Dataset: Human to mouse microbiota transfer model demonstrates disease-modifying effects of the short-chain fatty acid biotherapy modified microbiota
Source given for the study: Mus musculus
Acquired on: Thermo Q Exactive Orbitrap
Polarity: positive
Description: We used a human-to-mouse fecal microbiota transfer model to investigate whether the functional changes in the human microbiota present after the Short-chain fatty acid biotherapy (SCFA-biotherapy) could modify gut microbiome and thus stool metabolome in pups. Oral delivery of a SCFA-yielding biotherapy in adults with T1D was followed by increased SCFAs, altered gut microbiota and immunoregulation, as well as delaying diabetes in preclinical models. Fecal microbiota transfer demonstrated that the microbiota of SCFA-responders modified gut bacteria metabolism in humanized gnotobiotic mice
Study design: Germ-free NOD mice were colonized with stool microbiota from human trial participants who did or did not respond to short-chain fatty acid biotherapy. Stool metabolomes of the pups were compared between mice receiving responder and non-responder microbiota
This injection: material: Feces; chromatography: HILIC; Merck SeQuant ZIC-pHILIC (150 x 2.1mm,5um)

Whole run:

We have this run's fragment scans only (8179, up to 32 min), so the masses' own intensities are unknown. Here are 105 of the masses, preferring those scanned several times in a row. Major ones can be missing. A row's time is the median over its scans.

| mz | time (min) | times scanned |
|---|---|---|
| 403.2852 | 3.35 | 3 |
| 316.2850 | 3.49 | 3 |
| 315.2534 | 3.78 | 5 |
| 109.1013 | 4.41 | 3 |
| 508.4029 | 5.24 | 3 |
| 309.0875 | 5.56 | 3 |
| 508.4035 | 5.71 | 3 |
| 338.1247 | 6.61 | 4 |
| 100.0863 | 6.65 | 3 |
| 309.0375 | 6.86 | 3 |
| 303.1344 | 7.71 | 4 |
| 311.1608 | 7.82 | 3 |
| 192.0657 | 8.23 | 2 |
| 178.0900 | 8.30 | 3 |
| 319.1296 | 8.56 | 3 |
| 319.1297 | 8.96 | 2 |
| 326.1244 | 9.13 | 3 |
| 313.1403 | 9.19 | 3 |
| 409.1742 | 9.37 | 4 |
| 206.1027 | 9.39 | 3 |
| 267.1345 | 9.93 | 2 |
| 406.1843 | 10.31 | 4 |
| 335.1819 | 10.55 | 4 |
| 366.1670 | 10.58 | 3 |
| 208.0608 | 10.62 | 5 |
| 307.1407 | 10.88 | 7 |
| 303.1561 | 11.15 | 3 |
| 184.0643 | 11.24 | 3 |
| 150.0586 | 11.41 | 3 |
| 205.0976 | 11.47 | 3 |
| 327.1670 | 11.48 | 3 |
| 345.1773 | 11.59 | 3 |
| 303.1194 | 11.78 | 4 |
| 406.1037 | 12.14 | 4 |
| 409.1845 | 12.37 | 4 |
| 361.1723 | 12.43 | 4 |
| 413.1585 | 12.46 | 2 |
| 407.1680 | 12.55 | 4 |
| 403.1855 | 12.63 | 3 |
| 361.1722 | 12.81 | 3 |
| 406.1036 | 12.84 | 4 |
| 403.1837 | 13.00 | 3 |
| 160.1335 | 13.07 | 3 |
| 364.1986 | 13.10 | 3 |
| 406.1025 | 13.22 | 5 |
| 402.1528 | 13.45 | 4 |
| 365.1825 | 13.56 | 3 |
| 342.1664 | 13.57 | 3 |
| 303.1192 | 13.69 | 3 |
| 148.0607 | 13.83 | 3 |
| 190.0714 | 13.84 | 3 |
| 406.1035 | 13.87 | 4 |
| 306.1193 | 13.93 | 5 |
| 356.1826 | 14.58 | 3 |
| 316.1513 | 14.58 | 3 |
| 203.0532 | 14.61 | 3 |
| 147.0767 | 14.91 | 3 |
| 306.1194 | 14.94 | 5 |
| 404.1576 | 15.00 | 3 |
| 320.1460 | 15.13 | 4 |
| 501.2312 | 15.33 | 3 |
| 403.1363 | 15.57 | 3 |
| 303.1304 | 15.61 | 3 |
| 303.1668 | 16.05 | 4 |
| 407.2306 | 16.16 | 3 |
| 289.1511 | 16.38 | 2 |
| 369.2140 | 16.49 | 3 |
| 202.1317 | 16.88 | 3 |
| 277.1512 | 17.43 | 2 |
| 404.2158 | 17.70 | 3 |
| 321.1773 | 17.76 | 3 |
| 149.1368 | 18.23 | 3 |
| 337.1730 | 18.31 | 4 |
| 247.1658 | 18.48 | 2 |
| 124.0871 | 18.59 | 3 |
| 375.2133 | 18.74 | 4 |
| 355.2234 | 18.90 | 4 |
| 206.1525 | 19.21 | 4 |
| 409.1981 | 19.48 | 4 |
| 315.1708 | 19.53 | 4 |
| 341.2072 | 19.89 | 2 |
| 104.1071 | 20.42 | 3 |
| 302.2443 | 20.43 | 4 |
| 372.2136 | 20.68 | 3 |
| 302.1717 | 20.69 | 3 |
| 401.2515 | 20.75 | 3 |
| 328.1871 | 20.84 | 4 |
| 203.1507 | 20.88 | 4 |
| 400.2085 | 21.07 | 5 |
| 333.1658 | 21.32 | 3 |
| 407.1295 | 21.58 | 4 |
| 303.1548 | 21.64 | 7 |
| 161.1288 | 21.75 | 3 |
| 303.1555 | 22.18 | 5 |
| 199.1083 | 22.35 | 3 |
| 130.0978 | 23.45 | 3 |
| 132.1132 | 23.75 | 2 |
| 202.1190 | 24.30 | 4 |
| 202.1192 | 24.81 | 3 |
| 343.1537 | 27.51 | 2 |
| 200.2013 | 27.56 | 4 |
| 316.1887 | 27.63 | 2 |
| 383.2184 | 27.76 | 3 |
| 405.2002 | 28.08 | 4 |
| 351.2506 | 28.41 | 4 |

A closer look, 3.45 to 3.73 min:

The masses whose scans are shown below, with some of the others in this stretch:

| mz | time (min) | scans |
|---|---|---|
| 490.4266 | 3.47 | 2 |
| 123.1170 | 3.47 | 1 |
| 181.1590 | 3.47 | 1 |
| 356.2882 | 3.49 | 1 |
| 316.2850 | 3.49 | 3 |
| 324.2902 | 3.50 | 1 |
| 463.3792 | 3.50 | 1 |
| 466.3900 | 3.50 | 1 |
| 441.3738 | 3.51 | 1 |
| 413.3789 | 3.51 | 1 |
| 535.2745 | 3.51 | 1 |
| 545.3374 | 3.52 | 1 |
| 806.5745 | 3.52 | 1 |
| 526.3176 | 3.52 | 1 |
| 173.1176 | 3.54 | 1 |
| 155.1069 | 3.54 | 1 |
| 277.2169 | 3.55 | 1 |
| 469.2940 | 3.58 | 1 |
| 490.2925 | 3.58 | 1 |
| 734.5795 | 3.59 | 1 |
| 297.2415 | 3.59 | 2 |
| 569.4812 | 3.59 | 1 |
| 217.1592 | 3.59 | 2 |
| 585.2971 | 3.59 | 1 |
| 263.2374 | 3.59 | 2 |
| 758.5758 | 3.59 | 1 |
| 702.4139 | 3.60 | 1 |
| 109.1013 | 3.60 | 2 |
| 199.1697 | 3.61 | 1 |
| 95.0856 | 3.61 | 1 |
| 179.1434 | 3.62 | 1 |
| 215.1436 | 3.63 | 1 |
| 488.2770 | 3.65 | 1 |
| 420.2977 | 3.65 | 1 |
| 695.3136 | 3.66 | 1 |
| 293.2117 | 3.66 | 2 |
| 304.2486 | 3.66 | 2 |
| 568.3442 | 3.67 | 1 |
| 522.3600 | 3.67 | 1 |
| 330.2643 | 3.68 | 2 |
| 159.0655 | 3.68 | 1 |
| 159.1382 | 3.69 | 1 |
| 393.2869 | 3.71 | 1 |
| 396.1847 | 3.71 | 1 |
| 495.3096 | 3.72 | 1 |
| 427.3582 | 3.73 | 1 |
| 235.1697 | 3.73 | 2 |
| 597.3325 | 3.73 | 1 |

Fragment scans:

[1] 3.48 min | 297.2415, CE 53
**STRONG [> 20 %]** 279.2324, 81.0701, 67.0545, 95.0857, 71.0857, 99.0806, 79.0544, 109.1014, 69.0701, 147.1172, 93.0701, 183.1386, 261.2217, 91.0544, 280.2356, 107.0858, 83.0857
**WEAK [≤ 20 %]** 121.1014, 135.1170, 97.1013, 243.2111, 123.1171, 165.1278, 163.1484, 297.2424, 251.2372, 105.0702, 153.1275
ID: Composition C18H33O3+; not identified further.
Assigned peaks: 297.2424 C18H33O3+ precursor | 279.2324 C18H31O2+ (loss of H2O) | 261.2217 C18H29O+ (loss of 2 H2O) | 251.2372 C17H31O+ (loss of CH2O2) | 243.2111 C18H27+ (loss of 3 H2O) | 183.1386 C11H19O2+ | 165.1278 C11H17O+ | 163.1484 C12H19+ | 153.1275 C10H17O+ | 147.1172 C11H15+ | 135.1170 C10H15+ | 123.1171 C9H15+ | 121.1014 C9H13+ | 109.1014 C8H13+ | 107.0858 C8H11+ | 105.0702 C8H9+ | 99.0806 C6H11O+ | 97.1013 C7H13+ | 95.0857 C7H11+ | 93.0701 C7H9+ | 91.0544 C7H7+ | 83.0857 C6H11+ | 81.0701 C6H9+ | 79.0544 C6H7+ | 71.0857 C5H11+ | 69.0701 C5H9+ | 67.0545 C5H7+

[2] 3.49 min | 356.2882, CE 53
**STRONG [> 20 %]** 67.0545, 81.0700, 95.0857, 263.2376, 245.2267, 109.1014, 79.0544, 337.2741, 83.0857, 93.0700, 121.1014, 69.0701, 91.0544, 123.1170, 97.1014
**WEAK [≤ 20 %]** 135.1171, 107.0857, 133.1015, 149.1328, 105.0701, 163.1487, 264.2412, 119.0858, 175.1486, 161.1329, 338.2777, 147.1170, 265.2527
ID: Likely the lipid MG 18:2 (C21H38O4, [M+H]+). The selected precursor is its M+1 isotope peak.

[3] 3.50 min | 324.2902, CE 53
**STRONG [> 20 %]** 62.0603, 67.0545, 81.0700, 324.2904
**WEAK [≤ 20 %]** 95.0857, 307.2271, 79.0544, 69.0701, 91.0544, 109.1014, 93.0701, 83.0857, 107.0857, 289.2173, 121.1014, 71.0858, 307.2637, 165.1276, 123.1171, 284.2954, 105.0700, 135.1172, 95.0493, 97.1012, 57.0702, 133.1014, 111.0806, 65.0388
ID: [M+H]+ of NAE 18:2, C20H37NO2.
Assigned peaks: 324.2904 C20H38NO2+ precursor | 307.2637 C20H35O2+ (loss of NH3) | 165.1276 C11H17O+ | 135.1172 C10H15+ | 123.1171 C9H15+ | 121.1014 C9H13+ | 109.1014 C8H13+ | 107.0857 C8H11+ | 105.0700 C8H9+ | 97.1012 C7H13+ | 95.0857 C7H11+ | 95.0493 C6H7O+ | 93.0701 C7H9+ | 91.0544 C7H7+ | 83.0857 C6H11+ | 81.0700 C6H9+ | 79.0544 C6H7+ | 71.0858 C5H11+ | 69.0701 C5H9+ | 67.0545 C5H7+ | 62.0603 C2H8NO+

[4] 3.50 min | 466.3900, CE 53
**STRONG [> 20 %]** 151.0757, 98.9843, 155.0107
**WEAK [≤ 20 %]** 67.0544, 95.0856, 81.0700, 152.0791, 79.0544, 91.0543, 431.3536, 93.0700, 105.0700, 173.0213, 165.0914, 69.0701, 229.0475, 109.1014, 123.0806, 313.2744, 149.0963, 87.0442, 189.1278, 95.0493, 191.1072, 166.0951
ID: Best ion formula, uncertain: C28H52NO4+.
Assigned peaks: 431.3536 C28H47O3+ (loss of H2O + NH3) | 313.2744 C19H37O3+ | 165.0914 C10H13O2+ | 151.0757 C9H11O2+ | 149.0963 C10H13O+ | 123.0806 C8H11O+ | 109.1014 C8H13+ | 105.0700 C8H9+ | 95.0856 C7H11+ | 93.0700 C7H9+ | 91.0543 C7H7+ | 81.0700 C6H9+ | 79.0544 C6H7+ | 69.0701 C5H9+ | 67.0544 C5H7+

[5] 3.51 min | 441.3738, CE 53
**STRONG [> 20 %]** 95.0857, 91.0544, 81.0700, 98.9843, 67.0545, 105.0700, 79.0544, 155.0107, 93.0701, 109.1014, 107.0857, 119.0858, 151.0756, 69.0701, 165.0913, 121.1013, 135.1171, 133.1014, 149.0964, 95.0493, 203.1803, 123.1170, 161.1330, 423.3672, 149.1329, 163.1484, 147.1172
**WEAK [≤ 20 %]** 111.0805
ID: Level 4: C30H49O2+.
Assigned peaks: 203.1803 C15H23+ | 165.0913 C10H13O2+ | 163.1484 C12H19+ | 161.1330 C12H17+ | 151.0756 C9H11O2+ | 149.1329 C11H17+ | 149.0964 C10H13O+ | 147.1172 C11H15+ | 135.1171 C10H15+ | 133.1014 C10H13+ | 123.1170 C9H15+ | 121.1013 C9H13+ | 119.0858 C9H11+ | 111.0805 C7H11O+ | 109.1014 C8H13+ | 107.0857 C8H11+ | 105.0700 C8H9+ | 95.0857 C7H11+ | 95.0493 C6H7O+ | 93.0701 C7H9+ | 91.0544 C7H7+ | 81.0700 C6H9+ | 79.0544 C6H7+ | 69.0701 C5H9+ | 67.0545 C5H7+

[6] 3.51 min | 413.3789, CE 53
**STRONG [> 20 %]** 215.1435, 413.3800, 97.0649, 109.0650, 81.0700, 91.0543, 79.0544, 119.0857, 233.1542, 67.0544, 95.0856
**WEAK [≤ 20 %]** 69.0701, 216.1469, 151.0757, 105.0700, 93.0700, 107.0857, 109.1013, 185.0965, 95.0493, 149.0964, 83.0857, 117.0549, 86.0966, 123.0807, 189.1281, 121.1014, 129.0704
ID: Best ion formula, uncertain: C29H49O+.
Assigned peaks: 413.3800 C29H49O+ precursor | 215.1435 C15H19O+ | 189.1281 C13H17O+ | 149.0964 C10H13O+ | 129.0704 C10H9+ | 123.0807 C8H11O+ | 121.1014 C9H13+ | 119.0857 C9H11+ | 109.1013 C8H13+ | 109.0650 C7H9O+ | 107.0857 C8H11+ | 105.0700 C8H9+ | 97.0649 C6H9O+ | 95.0856 C7H11+ | 95.0493 C6H7O+ | 93.0700 C7H9+ | 91.0543 C7H7+ | 83.0857 C6H11+ | 81.0700 C6H9+ | 79.0544 C6H7+ | 69.0701 C5H9+ | 67.0544 C5H7+

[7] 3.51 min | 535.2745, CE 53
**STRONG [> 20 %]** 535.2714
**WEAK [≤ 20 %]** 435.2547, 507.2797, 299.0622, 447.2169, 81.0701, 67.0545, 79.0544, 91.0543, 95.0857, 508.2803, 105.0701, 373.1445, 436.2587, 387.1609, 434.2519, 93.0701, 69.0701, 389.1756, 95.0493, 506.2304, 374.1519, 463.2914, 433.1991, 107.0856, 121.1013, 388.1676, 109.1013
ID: Losses from the precursor: CO to 507.2797. By mass alone: 121.1013 C9H13+, 109.1013 C8H13+, 107.0856 C8H11+, 105.0701 C8H9+, 95.0857 C7H11+, 95.0493 C6H7O+, 93.0701 C7H9+, 91.0543 C7H7+, 81.0701 C6H9+, 79.0544 C6H7+, 69.0701 C5H9+, 67.0545 C5H7+.

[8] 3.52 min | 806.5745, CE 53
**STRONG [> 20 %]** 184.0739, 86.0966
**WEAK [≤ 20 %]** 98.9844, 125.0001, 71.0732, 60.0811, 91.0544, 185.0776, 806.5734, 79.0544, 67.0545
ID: Level 3: PC 38:6 | C46H80NO8P | [M+H]+.
Assigned peaks: 806.5734 C46H81NO8P+ precursor | 184.0739 C5H15NO4P+ | 125.0001 C2H6O4P+ | 98.9844 H4O4P+ | 91.0544 C7H7+ | 86.0966 C5H12N+ | 60.0811 C3H10N+

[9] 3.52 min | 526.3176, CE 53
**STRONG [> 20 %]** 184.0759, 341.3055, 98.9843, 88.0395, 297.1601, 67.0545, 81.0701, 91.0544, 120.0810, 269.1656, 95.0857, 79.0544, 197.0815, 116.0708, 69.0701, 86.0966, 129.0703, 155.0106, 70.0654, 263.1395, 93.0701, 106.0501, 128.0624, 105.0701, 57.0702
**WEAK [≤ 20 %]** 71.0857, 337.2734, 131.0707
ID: By mass alone: 131.0707 C6H11O3+, 129.0703 C10H9+, 120.0810 C8H10N+, 116.0708 C5H10NO2+, 106.0501 C3H8NO3+, 105.0701 C8H9+, 95.0857 C7H11+, 93.0701 C7H9+, 91.0544 C7H7+, 88.0395 C3H6NO2+, 86.0966 C5H12N+, 81.0701 C6H9+, 79.0544 C6H7+, 71.0857 C5H11+, 70.0654 C4H8N+, 69.0701 C5H9+, 67.0545 C5H7+, 57.0702 C4H9+.

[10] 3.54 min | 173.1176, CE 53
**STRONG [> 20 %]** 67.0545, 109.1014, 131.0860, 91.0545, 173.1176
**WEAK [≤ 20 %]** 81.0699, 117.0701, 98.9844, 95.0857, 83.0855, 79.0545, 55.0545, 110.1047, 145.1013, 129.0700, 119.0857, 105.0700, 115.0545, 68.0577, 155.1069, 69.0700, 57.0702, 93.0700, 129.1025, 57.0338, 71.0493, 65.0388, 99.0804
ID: C9H17O3+; most likely C9H16O3 as [M+H]+. No structure assigned.
Chance of each structure for C9H16O3 [M+H]+: FA 9:1+1O, O=CCCCCCCCC(=O)O (0.14) | something else (0.86)
Assigned peaks: 173.1176 C9H17O3+ precursor | 155.1069 C9H15O2+ (loss of H2O) | 119.0857 C9H11+ (loss of 3 H2O) | 109.1014 C8H13+ (loss of CH2O2 + H2O) | 105.0700 C8H9+ | 99.0804 C6H11O+ (loss of C3H6O2) | 95.0857 C7H11+ (loss of C2H6O3) | 93.0700 C7H9+ | 91.0545 C7H7+ | 83.0855 C6H11+ (loss of C3H6O3) | 81.0699 C6H9+ (loss of C3H8O3) | 79.0545 C6H7+ | 71.0493 C4H7O+ | 69.0700 C5H9+ | 67.0545 C5H7+ | 65.0388 C5H5+ | 57.0702 C4H9+ | 57.0338 C3H5O+ | 55.0545 C4H7+

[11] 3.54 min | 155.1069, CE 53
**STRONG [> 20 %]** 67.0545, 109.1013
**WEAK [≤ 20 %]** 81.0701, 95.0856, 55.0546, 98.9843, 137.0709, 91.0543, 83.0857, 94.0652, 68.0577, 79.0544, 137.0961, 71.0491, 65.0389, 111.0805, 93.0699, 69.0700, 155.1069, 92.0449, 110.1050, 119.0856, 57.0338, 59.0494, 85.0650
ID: Appears at about the same time as scan 10, and the two masses fit one molecule, C9H16O3, as [M+H]+ there and [M+H-H2O]+ here. The ion is then C9H15O2+.
Assigned peaks: 155.1069 C9H15O2+ precursor | 137.0961 C9H13O+ (loss of H2O) | 111.0805 C7H11O+ (loss of C2H4O) | 109.1013 C8H13+ (loss of CH2O2) | 95.0856 C7H11+ (loss of C2H4O2) | 93.0699 C7H9+ (loss of C2H6O2) | 91.0543 C7H7+ | 83.0857 C6H11+ (loss of C3H4O2) | 81.0701 C6H9+ (loss of C3H6O2) | 79.0544 C6H7+ (loss of C3H8O2) | 71.0491 C4H7O+ (loss of C5H8O) | 69.0700 C5H9+ (loss of C4H6O2) | 67.0545 C5H7+ (loss of C4H8O2) | 65.0389 C5H5+ (loss of C4H10O2) | 55.0546 C4H7+

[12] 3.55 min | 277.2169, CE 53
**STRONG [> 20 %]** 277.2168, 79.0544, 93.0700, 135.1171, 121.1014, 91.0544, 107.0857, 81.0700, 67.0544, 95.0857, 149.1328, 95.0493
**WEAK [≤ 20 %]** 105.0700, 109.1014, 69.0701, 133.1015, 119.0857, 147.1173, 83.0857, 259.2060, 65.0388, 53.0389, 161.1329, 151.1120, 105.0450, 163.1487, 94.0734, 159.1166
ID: Composition C18H29O2+; not identified further.
Assigned peaks: 277.2168 C18H29O2+ precursor | 259.2060 C18H27O+ (loss of H2O) | 163.1487 C12H19+ | 161.1329 C12H17+ | 159.1166 C12H15+ | 151.1120 C10H15O+ | 149.1328 C11H17+ | 147.1173 C11H15+ | 135.1171 C10H15+ | 133.1015 C10H13+ | 121.1014 C9H13+ | 119.0857 C9H11+ | 109.1014 C8H13+ | 107.0857 C8H11+ | 105.0700 C8H9+ | 95.0857 C7H11+ | 95.0493 C6H7O+ | 93.0700 C7H9+ | 91.0544 C7H7+ | 83.0857 C6H11+ | 81.0700 C6H9+ | 79.0544 C6H7+ | 69.0701 C5H9+ | 67.0544 C5H7+ | 65.0388 C5H5+ | 53.0389 C4H5+

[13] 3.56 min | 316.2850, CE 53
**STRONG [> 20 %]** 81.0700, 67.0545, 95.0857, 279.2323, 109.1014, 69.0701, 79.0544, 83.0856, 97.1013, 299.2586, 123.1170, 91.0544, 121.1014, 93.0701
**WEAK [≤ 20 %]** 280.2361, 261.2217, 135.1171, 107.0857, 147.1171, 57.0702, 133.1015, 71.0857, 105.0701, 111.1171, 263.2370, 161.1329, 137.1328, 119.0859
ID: Best ion formula, uncertain: C18H38NO3+. This scan alone may not settle the call.
Assigned peaks: 299.2586 C18H35O3+ (loss of NH3) | 263.2370 C18H31O+ (loss of 2 H2O + NH3) | 161.1329 C12H17+ | 147.1171 C11H15+ | 137.1328 C10H17+ | 135.1171 C10H15+ | 133.1015 C10H13+ | 123.1170 C9H15+ | 121.1014 C9H13+ | 119.0859 C9H11+ | 111.1171 C8H15+ | 109.1014 C8H13+ | 107.0857 C8H11+ | 105.0701 C8H9+ | 97.1013 C7H13+ | 95.0857 C7H11+ | 93.0701 C7H9+ | 91.0544 C7H7+ | 83.0856 C6H11+ | 81.0700 C6H9+ | 79.0544 C6H7+ | 71.0857 C5H11+ | 69.0701 C5H9+ | 67.0545 C5H7+ | 57.0702 C4H9+

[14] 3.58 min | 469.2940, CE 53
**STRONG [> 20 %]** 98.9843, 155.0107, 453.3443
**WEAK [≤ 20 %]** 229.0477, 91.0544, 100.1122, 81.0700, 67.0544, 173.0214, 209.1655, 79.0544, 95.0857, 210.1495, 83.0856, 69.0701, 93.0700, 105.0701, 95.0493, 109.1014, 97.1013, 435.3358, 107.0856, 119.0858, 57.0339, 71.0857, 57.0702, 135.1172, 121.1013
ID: By mass alone: 135.1172 C10H15+, 119.0858 C9H11+, 109.1014 C8H13+, 107.0856 C8H11+, 105.0701 C8H9+, 100.1122 C6H14N+, 97.1013 C7H13+, 95.0857 C7H11+, 95.0493 C6H7O+, 93.0700 C7H9+, 91.0544 C7H7+, 83.0856 C6H11+, 81.0700 C6H9+, 79.0544 C6H7+, 71.0857 C5H11+, 69.0701 C5H9+, 67.0544 C5H7+, 57.0702 C4H9+, 57.0339 C3H5O+.

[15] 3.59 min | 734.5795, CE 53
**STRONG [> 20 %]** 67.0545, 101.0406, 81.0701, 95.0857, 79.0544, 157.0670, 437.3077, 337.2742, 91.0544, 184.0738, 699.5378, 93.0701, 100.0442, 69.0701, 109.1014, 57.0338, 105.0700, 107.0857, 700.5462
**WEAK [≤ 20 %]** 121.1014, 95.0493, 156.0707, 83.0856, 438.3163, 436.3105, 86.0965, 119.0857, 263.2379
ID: By mass alone: 121.1014 C9H13+, 119.0857 C9H11+, 109.1014 C8H13+, 107.0857 C8H11+, 105.0700 C8H9+, 95.0857 C7H11+, 95.0493 C6H7O+, 93.0701 C7H9+, 91.0544 C7H7+, 86.0965 C5H12N+, 83.0856 C6H11+, 81.0701 C6H9+, 79.0544 C6H7+, 69.0701 C5H9+, 67.0545 C5H7+, 57.0338 C3H5O+.

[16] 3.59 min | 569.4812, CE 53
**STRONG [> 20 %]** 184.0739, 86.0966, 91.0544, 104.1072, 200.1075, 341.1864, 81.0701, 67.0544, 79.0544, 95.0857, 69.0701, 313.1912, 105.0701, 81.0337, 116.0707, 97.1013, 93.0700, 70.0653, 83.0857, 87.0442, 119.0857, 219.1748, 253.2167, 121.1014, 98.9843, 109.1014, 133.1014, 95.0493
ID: By mass alone: 133.1014 C10H13+, 121.1014 C9H13+, 119.0857 C9H11+, 116.0707 C5H10NO2+, 109.1014 C8H13+, 105.0701 C8H9+, 104.1072 C5H14NO+, 97.1013 C7H13+, 95.0857 C7H11+, 95.0493 C6H7O+, 93.0700 C7H9+, 91.0544 C7H7+, 87.0442 C4H7O2+, 86.0966 C5H12N+, 83.0857 C6H11+, 81.0701 C6H9+, 81.0337 C5H5O+, 79.0544 C6H7+, 70.0653 C4H8N+, 69.0701 C5H9+, 67.0544 C5H7+. The spectrum may be mixed.

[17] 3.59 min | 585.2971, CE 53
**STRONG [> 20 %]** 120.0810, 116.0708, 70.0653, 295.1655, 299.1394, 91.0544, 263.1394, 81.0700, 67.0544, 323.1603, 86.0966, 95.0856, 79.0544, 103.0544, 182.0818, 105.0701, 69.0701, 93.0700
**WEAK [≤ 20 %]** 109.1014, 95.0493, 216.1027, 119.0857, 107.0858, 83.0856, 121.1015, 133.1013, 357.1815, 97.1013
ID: By mass alone: 133.1013 C10H13+, 121.1015 C9H13+, 120.0810 C8H10N+, 119.0857 C9H11+, 116.0708 C5H10NO2+, 109.1014 C8H13+, 107.0858 C8H11+, 105.0701 C8H9+, 103.0544 C8H7+, 97.1013 C7H13+, 95.0856 C7H11+, 95.0493 C6H7O+, 93.0700 C7H9+, 91.0544 C7H7+, 86.0966 C5H12N+, 83.0856 C6H11+, 81.0700 C6H9+, 79.0544 C6H7+, 70.0653 C4H8N+, 69.0701 C5H9+, 67.0544 C5H7+. Formula candidates: C35H41N2O6+, score 0.46.

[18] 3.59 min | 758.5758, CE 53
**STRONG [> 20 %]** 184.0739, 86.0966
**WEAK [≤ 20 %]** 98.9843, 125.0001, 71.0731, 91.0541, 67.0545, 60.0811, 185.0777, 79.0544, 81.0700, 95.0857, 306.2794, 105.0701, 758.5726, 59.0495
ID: By mass alone: 91.0541 C7H7+, 86.0966 C5H12N+, 67.0545 C5H7+, 60.0811 C3H10N+.

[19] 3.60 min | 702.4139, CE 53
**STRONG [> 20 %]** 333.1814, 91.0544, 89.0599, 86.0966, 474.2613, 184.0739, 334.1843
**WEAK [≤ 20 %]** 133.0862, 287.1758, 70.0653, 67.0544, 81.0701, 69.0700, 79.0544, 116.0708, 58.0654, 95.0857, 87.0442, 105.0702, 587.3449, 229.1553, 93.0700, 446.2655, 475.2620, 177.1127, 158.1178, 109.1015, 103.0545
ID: By mass alone: 158.1178 C8H16NO2+, 133.0862 C6H13O3+, 116.0708 C5H10NO2+, 109.1015 C8H13+, 105.0702 C8H9+, 103.0545 C8H7+, 95.0857 C7H11+, 93.0700 C7H9+, 91.0544 C7H7+, 89.0599 C4H9O2+, 87.0442 C4H7O2+, 86.0966 C5H12N+, 81.0701 C6H9+, 79.0544 C6H7+, 70.0653 C4H8N+, 69.0700 C5H9+, 67.0544 C5H7+, 58.0654 C3H8N+.

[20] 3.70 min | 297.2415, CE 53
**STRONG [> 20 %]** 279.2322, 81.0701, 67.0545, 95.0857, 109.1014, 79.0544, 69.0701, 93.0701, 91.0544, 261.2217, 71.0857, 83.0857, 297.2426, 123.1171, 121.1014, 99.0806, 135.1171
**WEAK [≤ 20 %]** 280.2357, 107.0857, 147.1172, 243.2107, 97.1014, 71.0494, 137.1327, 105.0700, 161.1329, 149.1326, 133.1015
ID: Composition C18H33O3+; not identified further.
Assigned peaks: 297.2426 C18H33O3+ precursor | 279.2322 C18H31O2+ (loss of H2O) | 261.2217 C18H29O+ (loss of 2 H2O) | 243.2107 C18H27+ (loss of 3 H2O) | 161.1329 C12H17+ | 149.1326 C11H17+ | 147.1172 C11H15+ | 137.1327 C10H17+ | 135.1171 C10H15+ | 133.1015 C10H13+ | 123.1171 C9H15+ | 121.1014 C9H13+ | 109.1014 C8H13+ | 107.0857 C8H11+ | 105.0700 C8H9+ | 99.0806 C6H11O+ | 97.1014 C7H13+ | 95.0857 C7H11+ | 93.0701 C7H9+ | 91.0544 C7H7+ | 83.0857 C6H11+ | 81.0701 C6H9+ | 79.0544 C6H7+ | 71.0857 C5H11+ | 71.0494 C4H7O+ | 69.0701 C5H9+ | 67.0545 C5H7+

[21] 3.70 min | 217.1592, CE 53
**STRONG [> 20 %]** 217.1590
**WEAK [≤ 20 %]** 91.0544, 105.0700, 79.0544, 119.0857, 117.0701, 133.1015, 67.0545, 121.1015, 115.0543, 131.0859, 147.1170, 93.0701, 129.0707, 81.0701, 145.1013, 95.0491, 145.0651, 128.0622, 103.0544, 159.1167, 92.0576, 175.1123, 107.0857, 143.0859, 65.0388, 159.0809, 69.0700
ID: Composition C15H21O+; not identified further.
Assigned peaks: 217.1590 C15H21O+ precursor | 175.1123 C12H15O+ (loss of C3H6) | 159.1167 C12H15+ (loss of C3H6O) | 159.0809 C11H11O+ (loss of C4H10) | 147.1170 C11H15+ (loss of C4H6O) | 145.1013 C11H13+ (loss of C4H8O) | 145.0651 C10H9O+ (loss of C5H12) | 143.0859 C11H11+ (loss of C4H10O) | 133.1015 C10H13+ (loss of C5H8O) | 131.0859 C10H11+ (loss of C5H10O) | 129.0707 C10H9+ (loss of C5H12O) | 128.0622 C10H8+• | 121.1015 C9H13+ (loss of C6H8O) | 119.0857 C9H11+ (loss of C6H10O) | 117.0701 C9H9+ | 115.0543 C9H7+ | 107.0857 C8H11+ | 105.0700 C8H9+ | 103.0544 C8H7+ | 95.0491 C6H7O+ | 93.0701 C7H9+ | 91.0544 C7H7+ | 81.0701 C6H9+ | 79.0544 C6H7+ | 69.0700 C5H9+ | 67.0545 C5H7+ | 65.0388 C5H5+

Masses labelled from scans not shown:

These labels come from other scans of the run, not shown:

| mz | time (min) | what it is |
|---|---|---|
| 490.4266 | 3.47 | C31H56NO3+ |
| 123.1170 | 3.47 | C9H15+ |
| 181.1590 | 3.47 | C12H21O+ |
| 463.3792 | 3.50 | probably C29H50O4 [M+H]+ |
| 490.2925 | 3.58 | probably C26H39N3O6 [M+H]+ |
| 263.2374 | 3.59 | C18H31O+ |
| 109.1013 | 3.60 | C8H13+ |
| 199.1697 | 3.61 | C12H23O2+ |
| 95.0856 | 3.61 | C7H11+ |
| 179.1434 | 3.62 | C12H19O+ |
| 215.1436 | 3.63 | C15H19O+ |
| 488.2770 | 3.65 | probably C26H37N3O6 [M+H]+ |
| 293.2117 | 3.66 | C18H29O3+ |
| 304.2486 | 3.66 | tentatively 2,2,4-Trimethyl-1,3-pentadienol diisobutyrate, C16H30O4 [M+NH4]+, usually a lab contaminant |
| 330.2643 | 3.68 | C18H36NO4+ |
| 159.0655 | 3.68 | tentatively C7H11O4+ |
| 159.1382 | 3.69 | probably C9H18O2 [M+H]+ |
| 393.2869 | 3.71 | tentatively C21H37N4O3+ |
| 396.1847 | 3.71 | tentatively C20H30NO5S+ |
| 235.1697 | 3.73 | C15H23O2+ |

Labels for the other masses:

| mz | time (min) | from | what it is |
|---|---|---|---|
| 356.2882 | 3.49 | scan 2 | perhaps an isotope peak of C21H39O4+ |
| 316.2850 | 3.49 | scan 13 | tentatively C18H38NO3+ |
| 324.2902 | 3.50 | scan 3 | NAE 18:2, C20H37NO2 [M+H]+ |
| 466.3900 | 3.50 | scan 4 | tentatively C28H52NO4+ |
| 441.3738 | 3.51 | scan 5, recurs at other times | C30H49O2+ (perhaps background, or a peak's tail) |
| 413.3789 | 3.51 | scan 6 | tentatively C29H49O+ |
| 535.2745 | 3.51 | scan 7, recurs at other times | unknown (perhaps background, or a peak's tail) |
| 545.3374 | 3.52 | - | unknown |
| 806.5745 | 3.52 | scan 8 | PC 38:6, C46H80NO8P [M+H]+ |
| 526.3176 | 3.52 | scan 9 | unknown |
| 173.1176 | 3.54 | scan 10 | probably C9H16O3 [M+H]+ |
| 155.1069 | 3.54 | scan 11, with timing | probably [M+H-H2O]+ of the molecule that gives 173.1176 (C9H16O3) |
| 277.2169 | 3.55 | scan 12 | C18H29O2+ |
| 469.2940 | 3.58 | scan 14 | unknown |
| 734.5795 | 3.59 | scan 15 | unknown |
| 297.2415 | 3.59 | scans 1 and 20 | C18H33O3+ |
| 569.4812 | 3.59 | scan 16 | unknown |
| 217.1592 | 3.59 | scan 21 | C15H21O+ |
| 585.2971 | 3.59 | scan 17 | unknown |
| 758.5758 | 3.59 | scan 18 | unknown |
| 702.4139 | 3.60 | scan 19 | unknown |
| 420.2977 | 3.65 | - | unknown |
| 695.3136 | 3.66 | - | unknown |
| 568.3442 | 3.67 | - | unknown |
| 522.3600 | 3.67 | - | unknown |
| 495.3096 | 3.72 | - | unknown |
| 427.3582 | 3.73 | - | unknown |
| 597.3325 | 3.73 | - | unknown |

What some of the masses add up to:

- At 3.54 min, 2 masses probably come from one molecule, C9H16O3: 173.1176 [M+H]+ and 155.1069 [M+H-H2O]+.